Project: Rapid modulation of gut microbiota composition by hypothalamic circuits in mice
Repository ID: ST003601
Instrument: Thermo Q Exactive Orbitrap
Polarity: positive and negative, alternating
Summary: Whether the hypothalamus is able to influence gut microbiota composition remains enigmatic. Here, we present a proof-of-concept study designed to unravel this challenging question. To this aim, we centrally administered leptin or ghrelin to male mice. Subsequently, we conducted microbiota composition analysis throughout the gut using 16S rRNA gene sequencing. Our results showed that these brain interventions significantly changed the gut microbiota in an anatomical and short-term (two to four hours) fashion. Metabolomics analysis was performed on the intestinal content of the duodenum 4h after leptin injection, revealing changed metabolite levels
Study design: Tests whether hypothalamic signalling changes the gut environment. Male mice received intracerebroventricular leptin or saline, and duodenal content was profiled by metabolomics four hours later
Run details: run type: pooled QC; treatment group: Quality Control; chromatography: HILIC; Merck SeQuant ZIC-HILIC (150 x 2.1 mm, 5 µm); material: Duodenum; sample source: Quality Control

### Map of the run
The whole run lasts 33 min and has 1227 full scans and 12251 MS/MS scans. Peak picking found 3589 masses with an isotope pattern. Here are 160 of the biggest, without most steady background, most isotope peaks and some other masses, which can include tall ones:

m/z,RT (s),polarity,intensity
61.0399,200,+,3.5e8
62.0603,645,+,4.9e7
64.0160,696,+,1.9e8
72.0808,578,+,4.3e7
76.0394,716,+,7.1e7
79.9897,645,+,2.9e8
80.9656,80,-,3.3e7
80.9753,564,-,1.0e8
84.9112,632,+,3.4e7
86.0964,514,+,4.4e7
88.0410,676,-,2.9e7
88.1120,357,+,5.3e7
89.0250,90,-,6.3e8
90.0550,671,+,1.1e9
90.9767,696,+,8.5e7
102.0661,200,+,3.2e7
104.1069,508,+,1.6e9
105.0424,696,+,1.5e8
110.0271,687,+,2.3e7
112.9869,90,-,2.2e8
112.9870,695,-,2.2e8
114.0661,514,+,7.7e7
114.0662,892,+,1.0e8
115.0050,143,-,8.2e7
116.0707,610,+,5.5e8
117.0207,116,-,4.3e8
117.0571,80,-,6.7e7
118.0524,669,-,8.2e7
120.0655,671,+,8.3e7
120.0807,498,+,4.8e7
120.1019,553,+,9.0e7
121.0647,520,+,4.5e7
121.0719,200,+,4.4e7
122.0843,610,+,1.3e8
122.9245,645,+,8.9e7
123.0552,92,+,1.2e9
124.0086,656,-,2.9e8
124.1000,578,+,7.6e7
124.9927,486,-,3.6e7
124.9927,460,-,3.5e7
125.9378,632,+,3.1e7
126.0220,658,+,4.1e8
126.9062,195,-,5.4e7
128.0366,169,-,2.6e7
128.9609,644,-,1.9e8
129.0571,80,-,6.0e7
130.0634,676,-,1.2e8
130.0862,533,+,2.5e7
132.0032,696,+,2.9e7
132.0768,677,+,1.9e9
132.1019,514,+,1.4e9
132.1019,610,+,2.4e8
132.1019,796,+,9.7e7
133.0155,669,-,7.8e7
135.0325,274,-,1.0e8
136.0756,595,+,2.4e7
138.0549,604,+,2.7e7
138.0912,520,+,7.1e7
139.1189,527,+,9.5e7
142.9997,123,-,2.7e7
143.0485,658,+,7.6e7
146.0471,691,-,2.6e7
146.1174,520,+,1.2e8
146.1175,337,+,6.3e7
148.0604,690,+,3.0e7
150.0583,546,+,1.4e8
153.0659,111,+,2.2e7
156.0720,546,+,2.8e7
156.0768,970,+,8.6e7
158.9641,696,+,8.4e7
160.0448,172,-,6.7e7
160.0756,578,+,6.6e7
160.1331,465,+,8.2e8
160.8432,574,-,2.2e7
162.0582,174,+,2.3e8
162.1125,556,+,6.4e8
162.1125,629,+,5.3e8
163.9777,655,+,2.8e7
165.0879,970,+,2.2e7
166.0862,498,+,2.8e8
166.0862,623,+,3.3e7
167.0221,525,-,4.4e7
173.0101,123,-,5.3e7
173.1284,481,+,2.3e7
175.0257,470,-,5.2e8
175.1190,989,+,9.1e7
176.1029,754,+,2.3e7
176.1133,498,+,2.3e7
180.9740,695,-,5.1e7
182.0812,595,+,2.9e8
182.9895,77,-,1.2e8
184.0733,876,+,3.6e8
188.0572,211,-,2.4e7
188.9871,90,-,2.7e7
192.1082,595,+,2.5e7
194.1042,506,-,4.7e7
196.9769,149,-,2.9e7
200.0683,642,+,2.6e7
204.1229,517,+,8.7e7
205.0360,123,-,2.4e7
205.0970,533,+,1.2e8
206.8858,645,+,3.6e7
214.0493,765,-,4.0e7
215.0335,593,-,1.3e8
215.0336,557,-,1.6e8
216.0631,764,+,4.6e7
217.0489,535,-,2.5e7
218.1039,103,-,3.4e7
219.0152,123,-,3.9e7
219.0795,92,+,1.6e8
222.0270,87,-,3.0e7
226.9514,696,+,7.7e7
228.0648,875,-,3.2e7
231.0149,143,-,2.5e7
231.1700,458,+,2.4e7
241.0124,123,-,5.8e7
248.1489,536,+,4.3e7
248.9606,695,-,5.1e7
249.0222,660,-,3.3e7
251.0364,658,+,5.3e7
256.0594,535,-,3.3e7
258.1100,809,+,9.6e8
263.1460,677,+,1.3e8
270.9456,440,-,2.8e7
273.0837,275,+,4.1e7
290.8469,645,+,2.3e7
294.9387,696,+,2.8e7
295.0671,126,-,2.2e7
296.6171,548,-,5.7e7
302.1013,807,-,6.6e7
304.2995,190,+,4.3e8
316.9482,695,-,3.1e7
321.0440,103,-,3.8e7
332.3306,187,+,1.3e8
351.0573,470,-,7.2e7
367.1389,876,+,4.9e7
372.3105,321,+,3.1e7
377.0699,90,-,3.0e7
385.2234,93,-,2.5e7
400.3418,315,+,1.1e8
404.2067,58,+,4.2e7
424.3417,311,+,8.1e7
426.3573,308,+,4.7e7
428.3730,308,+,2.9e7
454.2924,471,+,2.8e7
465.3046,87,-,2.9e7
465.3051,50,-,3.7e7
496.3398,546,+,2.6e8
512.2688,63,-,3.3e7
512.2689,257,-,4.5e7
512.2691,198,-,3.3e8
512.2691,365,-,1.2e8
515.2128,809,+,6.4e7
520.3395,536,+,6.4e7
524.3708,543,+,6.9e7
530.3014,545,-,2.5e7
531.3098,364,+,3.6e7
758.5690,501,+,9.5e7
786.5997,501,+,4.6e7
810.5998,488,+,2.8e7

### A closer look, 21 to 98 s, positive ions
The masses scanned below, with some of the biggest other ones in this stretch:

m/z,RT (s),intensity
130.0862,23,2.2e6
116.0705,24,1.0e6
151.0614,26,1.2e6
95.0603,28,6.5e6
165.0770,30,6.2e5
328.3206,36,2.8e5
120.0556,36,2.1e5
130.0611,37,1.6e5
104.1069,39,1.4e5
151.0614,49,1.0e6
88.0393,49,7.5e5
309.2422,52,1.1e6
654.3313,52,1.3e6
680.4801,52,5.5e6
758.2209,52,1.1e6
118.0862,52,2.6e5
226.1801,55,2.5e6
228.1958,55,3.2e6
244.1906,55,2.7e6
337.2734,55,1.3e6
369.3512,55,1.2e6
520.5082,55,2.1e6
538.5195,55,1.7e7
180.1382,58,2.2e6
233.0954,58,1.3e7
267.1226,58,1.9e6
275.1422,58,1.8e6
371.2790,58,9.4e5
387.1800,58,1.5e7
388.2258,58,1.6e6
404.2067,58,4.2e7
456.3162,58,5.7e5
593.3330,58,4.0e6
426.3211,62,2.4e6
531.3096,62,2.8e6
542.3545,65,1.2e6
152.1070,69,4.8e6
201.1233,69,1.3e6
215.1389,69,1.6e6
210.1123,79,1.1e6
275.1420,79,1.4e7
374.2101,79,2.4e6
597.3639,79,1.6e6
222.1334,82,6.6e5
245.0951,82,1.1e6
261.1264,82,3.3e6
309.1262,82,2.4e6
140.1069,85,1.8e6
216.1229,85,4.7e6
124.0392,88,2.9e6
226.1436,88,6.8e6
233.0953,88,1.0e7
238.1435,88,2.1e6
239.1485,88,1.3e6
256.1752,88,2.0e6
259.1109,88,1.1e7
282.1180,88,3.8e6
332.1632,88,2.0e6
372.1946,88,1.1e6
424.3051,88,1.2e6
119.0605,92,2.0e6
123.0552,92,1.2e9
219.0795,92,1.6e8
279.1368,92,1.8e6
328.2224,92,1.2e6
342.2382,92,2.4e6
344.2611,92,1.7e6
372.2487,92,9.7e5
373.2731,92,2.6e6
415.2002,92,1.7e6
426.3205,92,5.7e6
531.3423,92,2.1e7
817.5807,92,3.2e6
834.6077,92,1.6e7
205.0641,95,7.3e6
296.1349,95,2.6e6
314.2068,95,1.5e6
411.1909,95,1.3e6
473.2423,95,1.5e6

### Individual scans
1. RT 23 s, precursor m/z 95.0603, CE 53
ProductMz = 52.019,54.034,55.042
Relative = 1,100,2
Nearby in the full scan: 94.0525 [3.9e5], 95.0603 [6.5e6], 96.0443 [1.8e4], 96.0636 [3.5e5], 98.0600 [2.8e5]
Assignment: The ion is C5H7N2+. Confidence 1.00.
Peaks: 54.034: C3H4N+

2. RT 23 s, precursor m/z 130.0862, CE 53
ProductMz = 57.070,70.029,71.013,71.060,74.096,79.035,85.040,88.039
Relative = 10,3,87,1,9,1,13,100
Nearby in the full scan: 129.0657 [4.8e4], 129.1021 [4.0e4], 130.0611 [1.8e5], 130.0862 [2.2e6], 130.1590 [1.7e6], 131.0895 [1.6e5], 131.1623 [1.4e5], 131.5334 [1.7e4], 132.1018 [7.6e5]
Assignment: The ion is C6H12NO2+. Confidence 1.00.
Peaks: 57.070: C4H9+; 71.013: C3H3O2+; 74.096: C4H12N+; 88.039: C3H6NO2+

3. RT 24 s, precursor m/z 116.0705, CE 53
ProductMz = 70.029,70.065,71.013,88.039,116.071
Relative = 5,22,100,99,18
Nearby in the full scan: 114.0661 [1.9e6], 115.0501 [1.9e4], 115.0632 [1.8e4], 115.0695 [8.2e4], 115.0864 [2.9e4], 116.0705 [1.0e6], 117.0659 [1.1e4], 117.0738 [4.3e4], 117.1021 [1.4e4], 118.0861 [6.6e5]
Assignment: Ion C5H10NO2+, likely [M+H]+ of C5H9NO2; structure open. Confidence 0.97.
Peaks: 70.029: C3H4NO+; 70.065: C4H8N+; 71.013: C3H3O2+; 88.039: C3H6NO2+; 116.071: C5H10NO2+ precursor

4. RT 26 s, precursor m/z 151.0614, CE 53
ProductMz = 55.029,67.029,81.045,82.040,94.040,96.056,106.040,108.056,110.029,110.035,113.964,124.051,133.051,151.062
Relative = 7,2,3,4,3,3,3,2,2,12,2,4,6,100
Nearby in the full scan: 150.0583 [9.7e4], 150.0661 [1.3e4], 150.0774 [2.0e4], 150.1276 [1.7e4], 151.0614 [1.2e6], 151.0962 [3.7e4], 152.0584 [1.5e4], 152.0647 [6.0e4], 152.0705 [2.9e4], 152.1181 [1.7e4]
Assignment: The ion is C6H7N4O+. Confidence 1.00. Class: Imidazopyrimidines.
Peaks: 55.029: C2H3N2+; 67.029: C3H3N2+; 81.045: C4H5N2+; 82.040: C3H4N3+; 94.040: C4H4N3+; 96.056: C4H6N3+; 106.040: C5H4N3+; 108.056: C5H6N3+; 110.035: C4H4N3O+; 124.051: C5H6N3O+; 133.051: C6H5N4+; 151.062: C6H7N4O+ precursor

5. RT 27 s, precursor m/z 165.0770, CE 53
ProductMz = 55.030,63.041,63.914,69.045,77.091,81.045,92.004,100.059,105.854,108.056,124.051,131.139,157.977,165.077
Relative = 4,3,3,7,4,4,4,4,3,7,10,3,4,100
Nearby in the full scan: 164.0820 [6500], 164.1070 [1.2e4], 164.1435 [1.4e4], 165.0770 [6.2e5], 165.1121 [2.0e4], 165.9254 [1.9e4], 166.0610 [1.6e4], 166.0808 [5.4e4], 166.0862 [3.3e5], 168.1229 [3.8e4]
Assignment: The ion is C7H9N4O+. Confidence 0.96.
Peaks: 55.030: C2H3N2+; 69.045: C3H5N2+; 81.045: C4H5N2+; 108.056: C5H6N3+; 124.051: C5H6N3O+; 165.077: C7H9N4O+ precursor

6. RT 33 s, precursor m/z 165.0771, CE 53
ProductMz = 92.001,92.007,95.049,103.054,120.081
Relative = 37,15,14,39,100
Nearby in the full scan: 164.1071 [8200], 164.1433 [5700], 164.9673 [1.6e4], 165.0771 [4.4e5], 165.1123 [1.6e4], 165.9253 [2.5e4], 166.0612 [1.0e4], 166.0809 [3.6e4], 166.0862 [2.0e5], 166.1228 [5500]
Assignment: The ion is C7H9N4O+. This scan alone may not settle the call. Some main peaks are unassigned, so the spectrum may be mixed.

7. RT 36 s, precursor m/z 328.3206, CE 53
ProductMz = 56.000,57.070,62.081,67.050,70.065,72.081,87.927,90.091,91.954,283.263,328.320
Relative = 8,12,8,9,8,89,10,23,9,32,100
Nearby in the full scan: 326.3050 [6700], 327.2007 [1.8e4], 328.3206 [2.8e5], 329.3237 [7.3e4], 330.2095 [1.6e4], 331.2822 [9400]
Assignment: Ion C20H42NO2+, likely [M+H]+ of C20H41NO2; structure open. Confidence 0.96. Class: Fatty Acyls.
Peaks: 57.070: C4H9+; 70.065: C4H8N+; 72.081: C4H10N+; 90.091: C4H12NO+; 283.263: C18H35O2+; 328.320: C20H42NO2+ precursor
Possible structures for C20H41NO2 [M+H]+ (probability): 2-(dimethylamino)ethyl hexadecanoate, CCCCCCCCCCCCCCCC(=O)OCCN(C)C, p=0.16; 1-(dimethylamino)ethyl hexadecanoate, CCCCCCCCCCCCCCCC(=O)OC(C)N(C)C, p=0.09; not listed, p=0.75

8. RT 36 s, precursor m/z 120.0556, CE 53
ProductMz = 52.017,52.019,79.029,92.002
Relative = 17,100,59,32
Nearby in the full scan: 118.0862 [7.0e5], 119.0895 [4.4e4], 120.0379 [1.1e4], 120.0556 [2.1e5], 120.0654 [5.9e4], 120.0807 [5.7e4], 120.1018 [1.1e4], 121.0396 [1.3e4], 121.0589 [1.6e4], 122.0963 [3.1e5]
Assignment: The ion is C6H6N3+. Confidence 0.97.
Peaks: 52.019: C3H2N+; 79.029: C4H3N2+

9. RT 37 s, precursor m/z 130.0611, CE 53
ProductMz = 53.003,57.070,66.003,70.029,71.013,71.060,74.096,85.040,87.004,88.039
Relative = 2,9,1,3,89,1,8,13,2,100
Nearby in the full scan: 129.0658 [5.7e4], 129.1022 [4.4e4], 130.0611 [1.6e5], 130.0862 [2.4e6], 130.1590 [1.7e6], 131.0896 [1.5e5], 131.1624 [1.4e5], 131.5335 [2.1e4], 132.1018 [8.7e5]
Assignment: Ion C4H8N3O2+, likely [M+H]+ of C4H7N3O2; structure open. Confidence 0.98.
Peaks: 71.013: C3H3O2+; 85.040: C3H5N2O+; 88.039: C3H6NO2+

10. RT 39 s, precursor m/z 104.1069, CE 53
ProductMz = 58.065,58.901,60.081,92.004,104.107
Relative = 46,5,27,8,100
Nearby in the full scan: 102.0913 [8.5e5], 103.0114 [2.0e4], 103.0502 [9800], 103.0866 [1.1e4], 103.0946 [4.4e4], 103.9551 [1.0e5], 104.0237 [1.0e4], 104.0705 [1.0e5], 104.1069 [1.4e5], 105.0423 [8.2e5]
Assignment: The ion is C5H14NO+. Confidence 1.00. Class: Organonitrogen compounds.
Peaks: 58.065: C3H8N+; 60.081: C3H10N+; 104.107: C5H14NO+ precursor

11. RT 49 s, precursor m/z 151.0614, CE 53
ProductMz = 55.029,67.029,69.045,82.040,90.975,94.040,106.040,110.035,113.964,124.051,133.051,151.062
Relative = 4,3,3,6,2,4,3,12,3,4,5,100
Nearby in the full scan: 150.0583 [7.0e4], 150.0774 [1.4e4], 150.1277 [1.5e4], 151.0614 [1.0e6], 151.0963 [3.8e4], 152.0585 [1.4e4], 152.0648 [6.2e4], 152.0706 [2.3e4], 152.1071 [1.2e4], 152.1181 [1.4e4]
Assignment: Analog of Hypoxanthine (O=c1[nH]cnc2[nH]cnc12); mass difference +14.0157, +CH2. That gives C6H6N4O ([M+H]+). Treat the relationship as a lead only.
Peaks: 55.029: C2H3N2+; 67.029: C3H3N2+; 69.045: C3H5N2+; 82.040: C3H4N3+; 94.040: C4H4N3+; 106.040: C5H4N3+; 110.035: C4H4N3O+; 124.051: C5H6N3O+; 133.051: C6H5N4+; 151.062: C6H7N4O+ precursor

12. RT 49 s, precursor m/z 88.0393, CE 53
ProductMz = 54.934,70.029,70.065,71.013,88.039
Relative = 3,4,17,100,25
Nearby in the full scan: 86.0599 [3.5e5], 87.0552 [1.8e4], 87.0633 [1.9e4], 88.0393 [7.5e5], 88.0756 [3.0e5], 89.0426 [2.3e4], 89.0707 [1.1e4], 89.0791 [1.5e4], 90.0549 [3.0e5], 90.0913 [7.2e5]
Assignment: The ion is C3H6NO2+. Confidence 1.00.
Peaks: 70.029: C3H4NO+; 71.013: C3H3O2+; 88.039: C3H6NO2+ precursor

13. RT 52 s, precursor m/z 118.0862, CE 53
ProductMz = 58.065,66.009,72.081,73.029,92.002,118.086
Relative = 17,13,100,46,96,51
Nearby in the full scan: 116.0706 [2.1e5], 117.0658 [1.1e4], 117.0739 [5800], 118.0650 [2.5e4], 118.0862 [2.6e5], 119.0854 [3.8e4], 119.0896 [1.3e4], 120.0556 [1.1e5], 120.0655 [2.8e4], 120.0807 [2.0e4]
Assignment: The ion is C5H12NO2+. Confidence 1.00.
Peaks: 58.065: C3H8N+; 72.081: C4H10N+; 73.029: C3H5O2+; 118.086: C5H12NO2+ precursor

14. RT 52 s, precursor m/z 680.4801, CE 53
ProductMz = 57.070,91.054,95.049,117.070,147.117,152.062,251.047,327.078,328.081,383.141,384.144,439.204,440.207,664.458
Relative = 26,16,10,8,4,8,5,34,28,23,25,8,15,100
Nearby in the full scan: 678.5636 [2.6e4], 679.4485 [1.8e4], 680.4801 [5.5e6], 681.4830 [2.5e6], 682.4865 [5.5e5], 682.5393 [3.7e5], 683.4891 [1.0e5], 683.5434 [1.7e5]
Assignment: Tentative composition C42H67NO4P+.

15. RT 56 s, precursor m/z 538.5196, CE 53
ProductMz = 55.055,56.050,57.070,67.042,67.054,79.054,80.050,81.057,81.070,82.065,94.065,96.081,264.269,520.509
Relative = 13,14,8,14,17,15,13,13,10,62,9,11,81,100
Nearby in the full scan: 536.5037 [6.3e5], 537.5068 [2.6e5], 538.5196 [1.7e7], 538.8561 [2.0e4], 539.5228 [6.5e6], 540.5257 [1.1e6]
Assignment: Lipid: Cer 18:1;O2/16:0 (C34H67NO3, [M+H]+).
Peaks: 55.055: C4H7+; 56.050: C3H6N+; 57.070: C4H9+; 67.054: C5H7+; 79.054: C6H7+; 80.050: C5H6N+; 81.070: C6H9+; 82.065: C5H8N+; 94.065: C6H8N+; 96.081: C6H10N+; 264.269: C18H34N+; 520.509: C34H66NO2+

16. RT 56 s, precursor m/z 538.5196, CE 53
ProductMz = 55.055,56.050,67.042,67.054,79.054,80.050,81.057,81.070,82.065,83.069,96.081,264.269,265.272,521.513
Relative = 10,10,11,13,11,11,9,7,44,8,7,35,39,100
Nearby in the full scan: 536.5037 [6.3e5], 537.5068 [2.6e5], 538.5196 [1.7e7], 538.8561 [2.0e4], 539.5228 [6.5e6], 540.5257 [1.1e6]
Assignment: The ion is C34H68NO3+. Confidence 0.99. Class: Sphingolipids.
Peaks: 55.055: C4H7+; 56.050: C3H6N+; 67.054: C5H7+; 79.054: C6H7+; 80.050: C5H6N+; 81.070: C6H9+; 82.065: C5H8N+; 96.081: C6H10N+; 264.269: C18H34N+

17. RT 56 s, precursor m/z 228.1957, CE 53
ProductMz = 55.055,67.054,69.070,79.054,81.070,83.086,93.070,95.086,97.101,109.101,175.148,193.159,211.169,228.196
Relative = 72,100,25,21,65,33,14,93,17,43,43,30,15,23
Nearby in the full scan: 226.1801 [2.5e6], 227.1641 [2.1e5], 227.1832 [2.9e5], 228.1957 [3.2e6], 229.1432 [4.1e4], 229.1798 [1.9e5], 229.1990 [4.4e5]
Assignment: The ion is C13H26NO2+. Confidence 1.00.
Peaks: 55.055: C4H7+; 67.054: C5H7+; 69.070: C5H9+; 79.054: C6H7+; 81.070: C6H9+; 83.086: C6H11+; 93.070: C7H9+; 95.086: C7H11+; 97.101: C7H13+; 109.101: C8H13+; 175.148: C13H19+; 193.159: C13H21O+; 211.169: C13H23O2+; 228.196: C13H26NO2+ precursor

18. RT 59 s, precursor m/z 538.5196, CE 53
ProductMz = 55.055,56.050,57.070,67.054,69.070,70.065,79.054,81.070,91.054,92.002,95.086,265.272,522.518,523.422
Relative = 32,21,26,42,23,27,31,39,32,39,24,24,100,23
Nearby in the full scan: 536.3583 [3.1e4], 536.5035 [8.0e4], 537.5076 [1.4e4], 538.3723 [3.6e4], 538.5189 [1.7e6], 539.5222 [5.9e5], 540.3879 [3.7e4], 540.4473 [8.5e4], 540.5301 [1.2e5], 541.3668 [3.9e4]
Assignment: Tentative composition C34H68NO3+. Confidence 0.62.
Peaks: 55.055: C4H7+; 56.050: C3H6N+; 57.070: C4H9+; 67.054: C5H7+; 69.070: C5H9+; 70.065: C4H8N+; 79.054: C6H7+; 81.070: C6H9+; 91.054: C7H7+; 95.086: C7H11+

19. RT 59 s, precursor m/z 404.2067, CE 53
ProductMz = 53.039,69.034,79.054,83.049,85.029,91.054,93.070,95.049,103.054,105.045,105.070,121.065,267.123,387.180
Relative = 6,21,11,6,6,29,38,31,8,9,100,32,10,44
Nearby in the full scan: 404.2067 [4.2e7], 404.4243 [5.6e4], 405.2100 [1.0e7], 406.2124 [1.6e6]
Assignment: Ion C22H30NO6+, likely [M+NH4]+ of C22H26O6; structure open. Confidence 0.94.
Peaks: 53.039: C4H5+; 69.034: C4H5O+; 79.054: C6H7+; 83.049: C5H7O+; 85.029: C4H5O2+; 91.054: C7H7+; 93.070: C7H9+; 95.049: C6H7O+; 103.054: C8H7+; 105.070: C8H9+; 121.065: C8H9O+; 267.123: C14H19O5+; 387.180: C22H27O6+
Possible structures for C22H26O6 [M+NH4]+ (probability): Cc1ccc(C2OC3COC(c4ccc(C)cc4)OC3C(C(O)CO)O2)cc1, p=0.47; Cc1cccc(C2OC3COC(c4cccc(C)c4)OC3C(C(O)CO)O2)c1, p=0.06; Cc1ccccc1C1OC2COC(c3ccccc3C)OC2C(C(O)CO)O1, p=0.05; Cc1ccc(C2OCC(C3OC(c4ccc(C)cc4)OC3C(O)CO)O2)cc1, p=0.04; not listed, p=0.38

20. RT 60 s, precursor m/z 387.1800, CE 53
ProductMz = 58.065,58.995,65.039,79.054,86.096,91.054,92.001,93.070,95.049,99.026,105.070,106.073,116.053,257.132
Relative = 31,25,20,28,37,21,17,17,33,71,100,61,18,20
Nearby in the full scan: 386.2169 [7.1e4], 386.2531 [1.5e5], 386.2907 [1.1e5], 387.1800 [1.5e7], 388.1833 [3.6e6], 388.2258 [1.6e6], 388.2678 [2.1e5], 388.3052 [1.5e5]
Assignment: Comes out with scan 19, and the two masses fit one molecule, C22H26O6, as [M+NH4]+ there and [M+H]+ here. From this scan alone: Low-mass fragments fit 105.070 C8H9+, 95.049 C6H7O+, 93.070 C7H9+, 91.054 C7H7+, 86.096 C5H12N+, 79.054 C6H7+, 65.039 C5H5+, 58.065 C3H8N+. No confident formula. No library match.

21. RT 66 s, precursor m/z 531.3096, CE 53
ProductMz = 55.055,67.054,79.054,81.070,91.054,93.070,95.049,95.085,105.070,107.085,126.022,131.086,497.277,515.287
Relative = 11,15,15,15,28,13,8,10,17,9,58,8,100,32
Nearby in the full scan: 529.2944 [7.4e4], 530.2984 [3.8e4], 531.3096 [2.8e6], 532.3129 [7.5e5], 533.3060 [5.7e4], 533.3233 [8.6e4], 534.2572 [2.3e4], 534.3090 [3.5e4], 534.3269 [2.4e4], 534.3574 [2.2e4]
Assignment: Low-mass fragments fit 131.086 C10H11+, 107.085 C8H11+, 105.070 C8H9+, 95.085 C7H11+, 95.049 C6H7O+, 93.070 C7H9+, 91.054 C7H7+, 81.070 C6H9+, 79.054 C6H7+, 67.054 C5H7+, 55.055 C4H7+. No confident formula. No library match.

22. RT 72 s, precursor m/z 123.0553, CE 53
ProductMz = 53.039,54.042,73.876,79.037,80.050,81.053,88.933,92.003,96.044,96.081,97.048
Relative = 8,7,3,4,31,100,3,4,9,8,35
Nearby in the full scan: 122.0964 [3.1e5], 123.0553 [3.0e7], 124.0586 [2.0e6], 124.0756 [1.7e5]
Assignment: The ion is C6H7N2O+. Some main peaks are unassigned, so the spectrum may be mixed.

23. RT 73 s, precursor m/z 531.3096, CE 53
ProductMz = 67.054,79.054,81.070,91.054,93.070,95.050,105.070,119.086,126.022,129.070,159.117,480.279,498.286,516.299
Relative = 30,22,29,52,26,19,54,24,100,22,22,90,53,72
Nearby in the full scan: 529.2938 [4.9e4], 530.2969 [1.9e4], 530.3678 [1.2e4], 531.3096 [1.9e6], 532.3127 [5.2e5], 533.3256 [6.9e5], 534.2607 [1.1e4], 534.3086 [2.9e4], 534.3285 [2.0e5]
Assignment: Low-mass fragments fit 159.117 C12H15+, 129.070 C10H9+, 119.086 C9H11+, 105.070 C8H9+, 95.050 C6H7O+, 93.070 C7H9+, 91.054 C7H7+, 81.070 C6H9+, 79.054 C6H7+, 67.054 C5H7+. Candidate ion formulas, none certain: C26H47N2O7S+, score 0.45. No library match. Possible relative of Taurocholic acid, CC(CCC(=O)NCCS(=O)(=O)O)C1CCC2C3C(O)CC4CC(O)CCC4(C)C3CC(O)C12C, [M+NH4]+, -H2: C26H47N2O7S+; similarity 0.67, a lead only.

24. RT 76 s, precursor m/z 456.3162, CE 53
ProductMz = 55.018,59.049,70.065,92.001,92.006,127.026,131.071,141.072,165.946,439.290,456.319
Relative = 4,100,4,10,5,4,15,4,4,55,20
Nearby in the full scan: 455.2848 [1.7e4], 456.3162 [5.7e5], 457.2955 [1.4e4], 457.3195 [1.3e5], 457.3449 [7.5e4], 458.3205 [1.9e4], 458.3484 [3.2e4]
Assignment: Tentative composition C21H46NO9+. Confidence 0.60.
Peaks: 55.018: C3H3O+; 59.049: C3H7O+; 131.071: C6H11O3+; 439.290: C21H43O9+; 456.319: C21H46NO9+ precursor
Possible structures for C21H42O9 [M+NH4]+ (probability): CC(O)COC(C)COC(C)COC(C)COC(C)COC(C)COCCC(=O)O, p=0.07; CCCCOCCOCCOCCOCCOCCOCCOCCC(=O)OCC, p=0.04; not listed, p=0.89

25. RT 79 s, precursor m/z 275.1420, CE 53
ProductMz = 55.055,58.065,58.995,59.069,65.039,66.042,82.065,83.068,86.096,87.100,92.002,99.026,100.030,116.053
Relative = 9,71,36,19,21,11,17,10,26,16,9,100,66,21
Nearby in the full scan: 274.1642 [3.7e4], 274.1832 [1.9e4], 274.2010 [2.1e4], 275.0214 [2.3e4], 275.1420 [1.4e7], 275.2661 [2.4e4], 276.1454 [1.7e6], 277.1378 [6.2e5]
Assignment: Ion C12H23N2O3S+, likely [M+H]+ of C12H22N2O3S; structure open. Confidence 0.83. Class: Carboxylic acids and derivatives.
Peaks: 55.055: C4H7+; 58.065: C3H8N+; 58.995: C2H3S+; 65.039: C5H5+; 82.065: C5H8N+; 86.096: C5H12N+; 99.026: C5H7S+; 116.053: C5H10NS+
Possible structures for C12H22N2O3S [M+H]+ (probability): CCC(C)C(NC(=O)C1CSC(C)(C)N1)C(=O)O (in silico), p=0.12; CC(C)CC(NC(=O)C1CSC(C)(C)N1)C(=O)O (in silico), p=0.06; not listed, p=0.82

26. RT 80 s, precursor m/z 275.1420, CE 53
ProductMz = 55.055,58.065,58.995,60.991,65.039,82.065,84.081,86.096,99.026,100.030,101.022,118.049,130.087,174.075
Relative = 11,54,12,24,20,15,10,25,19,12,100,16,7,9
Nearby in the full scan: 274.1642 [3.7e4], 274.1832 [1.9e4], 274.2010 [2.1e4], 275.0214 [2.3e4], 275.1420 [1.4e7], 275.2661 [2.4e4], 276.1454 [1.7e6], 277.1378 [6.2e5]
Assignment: Ion C12H23N2O3S+, likely [M+H]+ of C12H22N2O3S; structure open. Confidence 0.81. Class: Carboxylic acids and derivatives. This scan alone may not settle the call.
Peaks: 55.055: C4H7+; 58.065: C3H8N+; 58.995: C2H3S+; 60.991: CHO3+; 65.039: C5H5+; 82.065: C5H8N+; 84.081: C5H10N+; 86.096: C5H12N+; 99.026: C5H7S+; 130.087: C6H12NO2+
Possible structures for C12H22N2O3S [M+H]+ (probability): CCC(C)C(NC(=O)C1CSC(C)(C)N1)C(=O)O (in silico), p=0.10; CC(C)CC(NC(=O)C1CSC(C)(C)N1)C(=O)O (in silico), p=0.05; not listed, p=0.85

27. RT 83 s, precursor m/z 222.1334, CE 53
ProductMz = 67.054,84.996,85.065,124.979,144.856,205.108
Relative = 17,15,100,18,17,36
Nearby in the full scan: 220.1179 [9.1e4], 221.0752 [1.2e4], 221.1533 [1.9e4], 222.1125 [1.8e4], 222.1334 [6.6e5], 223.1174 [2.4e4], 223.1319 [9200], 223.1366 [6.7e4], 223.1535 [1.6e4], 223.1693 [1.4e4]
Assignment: Ion C9H20NO5+, likely [M+NH4]+ of C9H16O5; structure open. Confidence 0.93.
Peaks: 67.054: C5H7+; 85.065: C5H9O+; 205.108: C9H17O5+

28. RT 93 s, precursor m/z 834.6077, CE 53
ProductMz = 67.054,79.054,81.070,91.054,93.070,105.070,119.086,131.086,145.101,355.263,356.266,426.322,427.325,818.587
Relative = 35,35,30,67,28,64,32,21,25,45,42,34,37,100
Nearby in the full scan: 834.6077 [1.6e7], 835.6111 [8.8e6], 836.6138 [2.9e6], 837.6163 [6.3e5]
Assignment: The ion is C48H84NO10+. Confidence 0.92. Class: Steroids and steroid derivatives. This ion alone may not settle the call.
Peaks: 67.054: C5H7+; 79.054: C6H7+; 81.070: C6H9+; 91.054: C7H7+; 93.070: C7H9+; 105.070: C8H9+; 119.086: C9H11+; 131.086: C10H11+; 145.101: C11H13+; 355.263: C24H35O2+; 426.322: C24H44NO5+

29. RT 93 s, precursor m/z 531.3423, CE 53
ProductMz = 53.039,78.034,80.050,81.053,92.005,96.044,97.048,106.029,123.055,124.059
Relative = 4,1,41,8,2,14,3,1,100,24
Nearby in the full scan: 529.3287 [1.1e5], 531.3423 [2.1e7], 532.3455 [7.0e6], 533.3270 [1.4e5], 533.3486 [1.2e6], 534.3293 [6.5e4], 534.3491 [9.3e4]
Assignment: Low-mass fragments fit 123.055 C6H7N2O+, 96.044 C5H6NO+, 80.050 C5H6N+. No confident formula. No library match.

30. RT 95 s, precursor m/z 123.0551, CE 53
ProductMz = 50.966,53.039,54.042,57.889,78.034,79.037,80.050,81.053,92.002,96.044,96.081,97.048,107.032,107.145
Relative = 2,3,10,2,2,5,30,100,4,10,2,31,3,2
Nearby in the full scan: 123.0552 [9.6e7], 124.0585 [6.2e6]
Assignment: The ion is C6H7N2O+. Some main peaks are unassigned, so the spectrum may be mixed.

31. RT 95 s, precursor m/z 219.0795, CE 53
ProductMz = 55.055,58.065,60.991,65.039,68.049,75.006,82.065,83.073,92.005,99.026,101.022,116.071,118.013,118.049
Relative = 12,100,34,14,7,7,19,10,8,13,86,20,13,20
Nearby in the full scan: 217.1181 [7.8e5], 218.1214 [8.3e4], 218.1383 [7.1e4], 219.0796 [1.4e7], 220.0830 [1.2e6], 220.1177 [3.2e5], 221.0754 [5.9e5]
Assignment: Ion C8H15N2O3S+, likely [M+H]+ of C8H14N2O3S; structure open. Confidence 0.79. Class: Carboxylic acids and derivatives.
Peaks: 55.055: C4H7+; 58.065: C3H8N+; 65.039: C5H5+; 68.049: C4H6N+; 82.065: C5H8N+; 99.026: C5H7S+; 116.071: C5H10NO2+
Possible structures for C8H14N2O3S [M+H]+ (probability): CC1(C)NC(C(=O)NCC(=O)O)CS1 (in silico), p=0.17; not listed, p=0.83

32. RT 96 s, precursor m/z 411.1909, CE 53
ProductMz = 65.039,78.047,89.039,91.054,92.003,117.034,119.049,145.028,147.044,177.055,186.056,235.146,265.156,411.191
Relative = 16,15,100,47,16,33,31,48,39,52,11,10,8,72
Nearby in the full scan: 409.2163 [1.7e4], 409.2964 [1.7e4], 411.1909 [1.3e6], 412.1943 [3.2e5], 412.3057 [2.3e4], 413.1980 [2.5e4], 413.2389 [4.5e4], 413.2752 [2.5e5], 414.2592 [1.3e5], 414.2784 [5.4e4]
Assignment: Ion C23H27N2O5+, likely [M+H]+ of C23H26N2O5; structure open. Confidence 0.97. Class: Cinnamic acids and derivatives.
Peaks: 65.039: C5H5+; 78.047: C6H6+•; 89.039: C7H5+; 91.054: C7H7+; 117.034: C8H5O+; 119.049: C8H7O+; 145.028: C9H5O2+; 147.044: C9H7O2+; 177.055: C10H9O3+; 186.056: C11H8NO2+; 265.156: C14H21N2O3+; 411.191: C23H27N2O5+ precursor
Possible structures for C23H26N2O5 [M+H]+ (probability): COc1cc(C=CC(=O)NCCCCNC(=O)C=Cc2ccc(O)cc2)ccc1O, p=0.45; Coumaroyl feruloylputrescine, COc1cc(C=CC(=O)N(CCCCN)C(=O)C=Cc2ccc(O)cc2)ccc1O, p=0.06; not listed, p=0.49

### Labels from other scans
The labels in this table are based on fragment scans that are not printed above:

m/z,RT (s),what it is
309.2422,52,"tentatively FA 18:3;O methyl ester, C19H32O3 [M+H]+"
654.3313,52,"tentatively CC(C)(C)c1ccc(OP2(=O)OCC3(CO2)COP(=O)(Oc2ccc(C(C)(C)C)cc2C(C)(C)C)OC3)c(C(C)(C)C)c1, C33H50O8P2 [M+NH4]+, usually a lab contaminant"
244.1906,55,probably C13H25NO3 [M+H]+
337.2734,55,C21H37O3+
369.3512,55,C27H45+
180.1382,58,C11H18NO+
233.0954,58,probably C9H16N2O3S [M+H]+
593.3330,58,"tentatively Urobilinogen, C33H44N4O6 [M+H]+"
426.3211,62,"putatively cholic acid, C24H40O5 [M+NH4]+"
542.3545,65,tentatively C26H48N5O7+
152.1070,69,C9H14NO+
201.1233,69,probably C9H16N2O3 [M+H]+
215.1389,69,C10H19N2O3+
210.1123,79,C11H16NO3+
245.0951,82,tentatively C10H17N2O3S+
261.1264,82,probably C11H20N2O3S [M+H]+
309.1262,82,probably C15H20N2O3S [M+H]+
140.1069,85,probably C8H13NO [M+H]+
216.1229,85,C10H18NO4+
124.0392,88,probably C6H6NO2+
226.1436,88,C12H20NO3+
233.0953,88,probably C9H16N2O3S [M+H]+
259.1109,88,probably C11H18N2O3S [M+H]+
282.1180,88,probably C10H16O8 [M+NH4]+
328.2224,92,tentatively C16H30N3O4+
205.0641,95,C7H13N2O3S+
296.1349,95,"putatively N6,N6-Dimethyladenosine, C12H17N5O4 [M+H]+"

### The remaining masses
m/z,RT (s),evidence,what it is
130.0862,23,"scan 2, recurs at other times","C6H12NO2+ (perhaps background, or a peak's tail)"
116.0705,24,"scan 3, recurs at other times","probably C5H9NO2 [M+H]+ (perhaps background, or a peak's tail)"
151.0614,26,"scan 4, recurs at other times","C6H7N4O+ (perhaps background, or a peak's tail)"
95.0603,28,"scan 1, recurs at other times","C5H7N2+ (perhaps background, or a peak's tail)"
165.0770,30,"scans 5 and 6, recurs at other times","C7H9N4O+ (perhaps background, or a peak's tail)"
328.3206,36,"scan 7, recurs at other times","probably C20H41NO2 [M+H]+ (perhaps background, or a peak's tail)"
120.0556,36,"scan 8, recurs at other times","C6H6N3+ (perhaps background, or a peak's tail)"
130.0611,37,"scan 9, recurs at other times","probably C4H7N3O2 [M+H]+ (perhaps background, or a peak's tail)"
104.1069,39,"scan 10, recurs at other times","C5H14NO+ (perhaps background, or a peak's tail)"
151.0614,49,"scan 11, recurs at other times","probably C6H6N4O [M+H]+ (perhaps background, or a peak's tail)"
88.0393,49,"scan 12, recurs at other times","C3H6NO2+ (perhaps background, or a peak's tail)"
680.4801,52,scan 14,tentatively C42H67NO4P+
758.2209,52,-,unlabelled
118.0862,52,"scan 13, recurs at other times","C5H12NO2+ (perhaps background, or a peak's tail)"
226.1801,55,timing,probably [M+H-H2O]+ of the molecule that gives 244.1906 (C13H25NO3)
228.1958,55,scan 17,C13H26NO2+
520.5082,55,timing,probably [M+H-H2O]+ of the molecule that gives 538.5195 (Cer 18:1;O2/16:0)
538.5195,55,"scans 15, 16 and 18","Cer 18:1;O2/16:0, C34H67NO3 [M+H]+"
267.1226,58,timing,probably an in-source fragment of the molecule that gives 404.2067 (C22H26O6)
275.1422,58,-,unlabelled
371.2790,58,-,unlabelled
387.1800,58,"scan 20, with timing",probably [M+H]+ of the molecule that gives 404.2067 (C22H26O6)
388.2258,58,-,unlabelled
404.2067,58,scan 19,probably C22H26O6 [M+NH4]+
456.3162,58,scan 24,tentatively C21H46NO9+
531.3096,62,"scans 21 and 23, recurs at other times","unlabelled (perhaps background, or a peak's tail)"
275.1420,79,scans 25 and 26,probably C12H22N2O3S [M+H]+
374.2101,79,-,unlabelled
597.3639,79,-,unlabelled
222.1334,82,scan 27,probably C9H16O5 [M+NH4]+
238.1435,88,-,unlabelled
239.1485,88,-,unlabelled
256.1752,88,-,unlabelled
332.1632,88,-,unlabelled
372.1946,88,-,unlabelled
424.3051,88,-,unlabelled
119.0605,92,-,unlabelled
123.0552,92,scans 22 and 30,probably C6H7N2O+ (the spectrum may be mixed)
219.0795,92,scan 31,probably C8H14N2O3S [M+H]+
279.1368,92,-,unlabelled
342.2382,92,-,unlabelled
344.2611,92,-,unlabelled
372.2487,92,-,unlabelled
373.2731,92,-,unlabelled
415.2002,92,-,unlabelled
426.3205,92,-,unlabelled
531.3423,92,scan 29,unlabelled
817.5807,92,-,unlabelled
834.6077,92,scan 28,probably C48H84NO10+
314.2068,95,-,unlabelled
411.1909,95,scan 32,probably C23H26N2O5 [M+H]+
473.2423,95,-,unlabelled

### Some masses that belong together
- At 55 s, 2 masses probably come from one molecule, Cer 18:1;O2/16:0 (C34H67NO3): 538.5195 [M+H]+ and 520.5082 [M+H-H2O]+.
- At 55 s, 2 masses probably come from one molecule, C13H25NO3: 244.1906 [M+H]+ and 226.1801 [M+H-H2O]+.
- At 58 s, 3 masses probably come from one molecule, C22H26O6: 404.2067 [M+NH4]+, 387.1800 [M+H]+ and 267.1226 fragment.